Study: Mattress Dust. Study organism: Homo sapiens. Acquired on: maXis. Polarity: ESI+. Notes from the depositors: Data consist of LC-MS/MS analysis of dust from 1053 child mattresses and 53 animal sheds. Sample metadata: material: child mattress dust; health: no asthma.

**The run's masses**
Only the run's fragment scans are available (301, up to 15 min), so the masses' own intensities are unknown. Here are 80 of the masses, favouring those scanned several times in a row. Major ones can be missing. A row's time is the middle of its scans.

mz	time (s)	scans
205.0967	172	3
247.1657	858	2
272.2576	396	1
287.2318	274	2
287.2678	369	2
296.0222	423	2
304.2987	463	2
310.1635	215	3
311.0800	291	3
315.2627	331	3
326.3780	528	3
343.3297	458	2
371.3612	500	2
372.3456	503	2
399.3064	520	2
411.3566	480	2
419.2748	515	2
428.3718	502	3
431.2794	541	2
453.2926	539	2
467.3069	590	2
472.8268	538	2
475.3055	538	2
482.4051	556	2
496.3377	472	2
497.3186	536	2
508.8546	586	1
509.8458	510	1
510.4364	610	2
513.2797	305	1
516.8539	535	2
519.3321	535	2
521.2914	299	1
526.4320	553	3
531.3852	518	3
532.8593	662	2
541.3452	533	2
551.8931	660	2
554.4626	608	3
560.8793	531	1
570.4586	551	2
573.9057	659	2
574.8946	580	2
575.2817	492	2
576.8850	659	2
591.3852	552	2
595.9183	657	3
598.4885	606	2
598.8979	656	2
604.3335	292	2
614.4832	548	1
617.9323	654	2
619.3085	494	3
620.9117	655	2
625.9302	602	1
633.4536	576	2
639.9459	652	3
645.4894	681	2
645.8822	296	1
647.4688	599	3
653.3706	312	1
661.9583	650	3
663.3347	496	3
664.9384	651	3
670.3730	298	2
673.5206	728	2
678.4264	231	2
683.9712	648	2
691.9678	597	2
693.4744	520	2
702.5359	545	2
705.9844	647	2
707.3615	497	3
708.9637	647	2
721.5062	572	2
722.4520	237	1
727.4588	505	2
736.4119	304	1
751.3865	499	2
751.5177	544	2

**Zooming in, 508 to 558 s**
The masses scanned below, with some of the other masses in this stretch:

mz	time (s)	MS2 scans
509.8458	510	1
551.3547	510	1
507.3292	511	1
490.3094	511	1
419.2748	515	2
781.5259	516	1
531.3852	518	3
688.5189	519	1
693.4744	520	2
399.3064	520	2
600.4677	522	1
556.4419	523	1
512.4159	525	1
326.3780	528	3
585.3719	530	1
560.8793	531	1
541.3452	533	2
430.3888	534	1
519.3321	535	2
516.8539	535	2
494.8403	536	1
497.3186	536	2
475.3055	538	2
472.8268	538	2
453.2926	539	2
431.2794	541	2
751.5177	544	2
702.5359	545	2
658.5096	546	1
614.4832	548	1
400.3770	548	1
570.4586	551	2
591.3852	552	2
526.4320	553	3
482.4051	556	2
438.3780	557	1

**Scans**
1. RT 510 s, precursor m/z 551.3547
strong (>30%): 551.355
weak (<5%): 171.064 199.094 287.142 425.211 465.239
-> C29H52NaO8+; most likely C29H52O8 as [M+Na]+. No structure assigned. Confidence 0.98. Class: Benzene and substituted derivatives.
Possible structures for C29H52O8 [M+Na]+ (probability): CCCCCCC(C)(C)c1ccc(OCCOCCOCCOCCOCCOCCOCCO)cc1, p=0.48; CCC(C)(C)CC(C)(C)c1ccc(OCCOCCOCCOCCOCCOCCOCCO)cc1 (in silico), p=0.03; none of these, p=0.49
Annotated peaks: m/z 551.355 C29H52NaO8+ precursor; m/z 425.211 C20H34NaO8+; m/z 199.094 C8H16NaO4+

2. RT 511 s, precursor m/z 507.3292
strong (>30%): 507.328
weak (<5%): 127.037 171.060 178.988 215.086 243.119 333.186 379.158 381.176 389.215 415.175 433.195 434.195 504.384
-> Ion formula probably C29H47O7+. A better scan would help confirm this.

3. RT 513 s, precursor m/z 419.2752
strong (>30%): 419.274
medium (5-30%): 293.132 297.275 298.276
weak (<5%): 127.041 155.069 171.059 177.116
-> Ion formula probably C23H40NaO5+. This ion alone may not settle the call.

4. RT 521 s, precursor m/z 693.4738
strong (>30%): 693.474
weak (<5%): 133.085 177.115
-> C34H70NaO12+; most likely C34H70O12 as [M+Na]+. No structure assigned. Confidence 0.82. Class: Organooxygen compounds. This ion alone may not settle the call.

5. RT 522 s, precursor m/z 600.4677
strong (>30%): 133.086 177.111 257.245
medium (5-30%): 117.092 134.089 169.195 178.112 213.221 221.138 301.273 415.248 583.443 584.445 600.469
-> Tentatively Polidocanol, CCCCCCCCCCCCOCCOCCOCCOCCOCCOCCOCCOCCOCCO or a related isomer (C30H62O10, [M+NH4]+). Confidence 0.58. Class: Organooxygen compounds.
Annotated peaks: m/z 600.469 C30H66NO10+ precursor; m/z 583.443 C30H63O10+ (NH3 lost); m/z 301.273 C18H37O3+; m/z 257.245 C16H33O2+; m/z 221.138 C10H21O5+; m/z 213.221 C14H29O+; m/z 169.195 C12H25+; m/z 117.092 C6H13O2+

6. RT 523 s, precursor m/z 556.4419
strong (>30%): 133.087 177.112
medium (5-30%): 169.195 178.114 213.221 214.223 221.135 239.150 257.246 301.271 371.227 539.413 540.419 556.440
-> Tentatively Octaethylene glycol monododecyl ether, CCCCCCCCCCCCOCCOCCOCCOCCOCCOCCOCCOCCO or a related isomer (C28H58O9, [M+NH4]+). Confidence 0.59. Class: Organooxygen compounds.
Annotated peaks: m/z 556.440 C28H62NO9+ precursor; m/z 539.413 C28H59O9+ (NH3 lost); m/z 371.227 C16H35O9+; m/z 301.271 C18H37O3+; m/z 257.246 C16H33O2+; m/z 239.150 C10H23O6+; m/z 221.135 C17H17+; m/z 213.221 C14H29O+; m/z 169.195 C12H25+

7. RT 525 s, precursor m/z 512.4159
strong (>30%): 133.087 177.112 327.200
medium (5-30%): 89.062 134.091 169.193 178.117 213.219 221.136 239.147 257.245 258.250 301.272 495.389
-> Tentatively Dodecylheptaglycol, CCCCCCCCCCCCOCCOCCOCCOCCOCCOCCOCCO or a related isomer (C26H54O8, [M+NH4]+). Confidence 0.63. Class: Organooxygen compounds.
Annotated peaks: m/z 495.389 C26H55O8+ (NH3 lost); m/z 327.200 C14H31O8+; m/z 257.245 C16H33O2+; m/z 239.147 C10H23O6+; m/z 221.136 C10H21O5+; m/z 213.219 C14H29O+; m/z 169.193 C12H25+

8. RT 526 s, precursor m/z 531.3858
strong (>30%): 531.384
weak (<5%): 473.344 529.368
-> Ion formula probably C27H56NaO8+. This ion alone may not settle the call. Confidence 0.70.

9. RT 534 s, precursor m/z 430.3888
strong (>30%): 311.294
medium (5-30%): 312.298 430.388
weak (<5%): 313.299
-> Tentatively bis(2-hydroxyethyl)-methyl-(2-octadecanoyloxyethyl)azanium, CCCCCCCCCCCCCCCCCC(=O)OCC[N+](C)(CCO)CCO or a related isomer (C25H52NO4, [M]+). Confidence 0.62.
Annotated peaks: m/z 430.388 C25H52NO4+ precursor; m/z 311.294 C20H39O2+

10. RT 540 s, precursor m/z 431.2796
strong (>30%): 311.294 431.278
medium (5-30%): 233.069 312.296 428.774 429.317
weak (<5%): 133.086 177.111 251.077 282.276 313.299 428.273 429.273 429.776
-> Ion formula probably C26H39O5+. A better scan would help confirm this.

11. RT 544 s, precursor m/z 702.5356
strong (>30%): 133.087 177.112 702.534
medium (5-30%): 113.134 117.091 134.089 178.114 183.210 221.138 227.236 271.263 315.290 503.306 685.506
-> C35H76NO12+; most likely C35H72O12 as [M+NH4]+. No structure assigned. Confidence 0.80. Class: Organooxygen compounds.
Possible structures for C35H72O12 [M+NH4]+ (probability): CCCCCCCCCCCCCOCCOCCOCCOCCOCCOCCOCCOCCOCCOCCOCCO, p=0.32; CC(C)CCCCCCCCCCOCCOCCOCCOCCOCCOCCOCCOCCOCCOCCOCCO, p=0.04; none of these, p=0.64
Annotated peaks: m/z 702.534 C35H76NO12+ precursor; m/z 685.506 C35H73O12+ (NH3 lost); m/z 503.306 C22H47O12+; m/z 315.290 C19H39O3+; m/z 271.263 C17H35O2+; m/z 227.236 C15H31O+; m/z 221.138 C10H21O5+; m/z 183.210 C13H27+; m/z 117.091 C6H13O2+; m/z 113.134 C8H17+

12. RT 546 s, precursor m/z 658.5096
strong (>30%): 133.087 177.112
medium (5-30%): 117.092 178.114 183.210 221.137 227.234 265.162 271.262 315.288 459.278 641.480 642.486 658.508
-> Tentatively C13-Alcohol-10-ethoxylate, CCCCCCCCCCCCCOCCOCCOCCOCCOCCOCCOCCOCCOCCOCCO or a related isomer (C33H68O11, [M+NH4]+). Confidence 0.52. Class: Organooxygen compounds.
Possible structures for C33H68O11 [M+NH4]+ (probability): C13-Alcohol-10-ethoxylate, CCCCCCCCCCCCCOCCOCCOCCOCCOCCOCCOCCOCCOCCOCCO, p=0.41; CC(C)CCCCCCCCCCOCCOCCOCCOCCOCCOCCOCCOCCOCCOCCO, p=0.04; none of these, p=0.55
Annotated peaks: m/z 658.508 C33H72NO11+ precursor; m/z 641.480 C33H69O11+ (NH3 lost); m/z 459.278 C20H43O11+; m/z 315.288 C19H39O3+; m/z 271.262 C17H35O2+; m/z 265.162 C12H25O6+; m/z 227.234 C15H31O+; m/z 221.137 C10H21O5+; m/z 183.210 C13H27+; m/z 117.092 C6H13O2+

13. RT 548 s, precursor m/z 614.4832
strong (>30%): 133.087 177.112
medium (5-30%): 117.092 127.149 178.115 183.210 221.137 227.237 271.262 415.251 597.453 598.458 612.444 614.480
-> Ion formula probably C31H68NO10+. A better scan would help confirm this. Confidence 0.69.
Possible structures for C31H64O10 [M+NH4]+ (probability): CCCCCCCCCCCCCOCCOCCOCCOCCOCCOCCOCCOCCOCCO, p=0.18; CC(C)CCCCCCCCCCOCCOCCOCCOCCOCCOCCOCCOCCOCCO, p=0.03; none of these, p=0.79
Annotated peaks: m/z 614.480 C31H68NO10+ precursor; m/z 598.458 C30H64NO10+ (CH4 lost); m/z 597.453 C31H65O10+ (NH3 lost); m/z 415.251 C18H39O10+; m/z 271.262 C17H35O2+; m/z 227.237 C15H31O+; m/z 221.137 C10H21O5+; m/z 183.210 C13H27+; m/z 127.149 C9H19+; m/z 117.092 C6H13O2+

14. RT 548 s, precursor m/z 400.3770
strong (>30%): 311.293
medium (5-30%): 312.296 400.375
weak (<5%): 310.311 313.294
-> Tentatively 2-hydroxyethyl-dimethyl-(2-octadecanoyloxyethyl)azanium, CCCCCCCCCCCCCCCCCC(=O)OCC[N+](C)(C)CCO or a related isomer (C24H50NO3, [M]+). Confidence 0.59.
Annotated peaks: m/z 400.375 C24H50NO3+ precursor; m/z 311.293 C20H39O2+ (C4H11NO lost)

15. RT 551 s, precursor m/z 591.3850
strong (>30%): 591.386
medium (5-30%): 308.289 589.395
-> The ion is C29H60KO9+. This ion alone may not settle the call.

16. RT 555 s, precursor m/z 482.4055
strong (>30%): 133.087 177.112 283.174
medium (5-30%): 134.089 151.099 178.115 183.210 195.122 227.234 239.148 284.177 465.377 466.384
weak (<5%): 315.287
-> C25H56NO7+; most likely C25H52O7 as [M+NH4]+. No structure assigned. Confidence 0.87.
Possible structures for C25H52O7 [M+NH4]+ (probability): CCCCCCCCCCCCCOCCOCCOCCOCCOCCOCCO, p=0.24; CCCCCCCCCCCC(C)OCCOCCOCCOCCOCCOCCO (in silico), p=0.08; none of these, p=0.68
Annotated peaks: m/z 465.377 C25H53O7+ (NH3 lost); m/z 283.174 C12H27O7+; m/z 239.148 C10H23O6+; m/z 195.122 C8H19O5+; m/z 183.210 C13H27+

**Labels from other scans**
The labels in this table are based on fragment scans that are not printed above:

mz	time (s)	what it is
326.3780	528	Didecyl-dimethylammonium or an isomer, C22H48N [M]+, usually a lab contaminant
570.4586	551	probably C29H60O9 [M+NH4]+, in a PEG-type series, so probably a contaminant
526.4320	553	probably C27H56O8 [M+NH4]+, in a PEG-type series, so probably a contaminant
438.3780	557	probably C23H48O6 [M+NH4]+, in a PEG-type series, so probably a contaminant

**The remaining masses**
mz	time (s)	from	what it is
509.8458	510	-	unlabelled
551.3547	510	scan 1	probably C29H52O8 [M+Na]+
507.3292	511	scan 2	tentatively C29H47O7+
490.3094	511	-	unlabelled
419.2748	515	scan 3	tentatively C23H40NaO5+
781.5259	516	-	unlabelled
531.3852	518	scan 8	tentatively C27H56NaO8+
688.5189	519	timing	probably [M+NH4]+ of the molecule that gives 693.4744 (C34H70O12)
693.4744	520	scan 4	probably C34H70O12 [M+Na]+
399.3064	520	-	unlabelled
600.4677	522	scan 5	tentatively Polidocanol or an isomer, C30H62O10 [M+NH4]+, usually a lab contaminant
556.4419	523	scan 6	tentatively Octaethylene glycol monododecyl ether or an isomer, C28H58O9 [M+NH4]+, usually a lab contaminant
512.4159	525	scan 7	tentatively Dodecylheptaglycol or an isomer, C26H54O8 [M+NH4]+, usually a lab contaminant
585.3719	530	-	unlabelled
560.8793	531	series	likely an ethoxylated polymer, one of a series 44.026 Da apart in neutral mass
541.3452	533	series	likely an ethoxylated polymer, one of a series 44.026 Da apart in neutral mass
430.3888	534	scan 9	tentatively bis(2-hydroxyethyl)-methyl-(2-octadecanoyloxyethyl)azanium or an isomer, C25H52NO4 [M]+, usually a lab contaminant
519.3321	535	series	likely an ethoxylated polymer, one of a series 44.026 Da apart in neutral mass
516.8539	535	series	likely an ethoxylated polymer, one of a series 44.026 Da apart in neutral mass
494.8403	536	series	likely an ethoxylated polymer, one of a series 44.026 Da apart in neutral mass
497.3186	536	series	likely an ethoxylated polymer, one of a series 44.026 Da apart in neutral mass
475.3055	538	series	likely an ethoxylated polymer, one of a series 44.026 Da apart in neutral mass
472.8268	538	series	likely an ethoxylated polymer, one of a series 44.026 Da apart in neutral mass
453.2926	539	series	likely an ethoxylated polymer, one of a series 44.026 Da apart in neutral mass
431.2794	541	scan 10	tentatively C26H39O5+, in a PEG-type series, so probably a contaminant
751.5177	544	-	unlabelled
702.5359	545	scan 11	probably C35H72O12 [M+NH4]+, in a PEG-type series, so probably a contaminant
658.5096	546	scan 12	tentatively C13-Alcohol-10-ethoxylate or an isomer, C33H68O11 [M+NH4]+, usually a lab contaminant
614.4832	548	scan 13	tentatively C31H68NO10+, in a PEG-type series, so probably a contaminant
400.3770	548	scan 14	tentatively 2-hydroxyethyl-dimethyl-(2-octadecanoyloxyethyl)azanium or an isomer, C24H50NO3 [M]+, usually a lab contaminant
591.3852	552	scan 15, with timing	probably [M+K]+ of the molecule that gives 570.4586 (C29H60O9), in a PEG-type series, so probably a contaminant
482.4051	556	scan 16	probably C25H52O7 [M+NH4]+, in a PEG-type series, so probably a contaminant

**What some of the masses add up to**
- At 520 s, 2 masses probably come from one molecule, C34H70O12: 693.4744 [M+Na]+ and 688.5189 [M+NH4]+.
- At 551 s, 2 masses probably come from one molecule, C29H60O9, in a PEG-type series, so probably a contaminant: 570.4586 [M+NH4]+ and 591.3852 [M+K]+.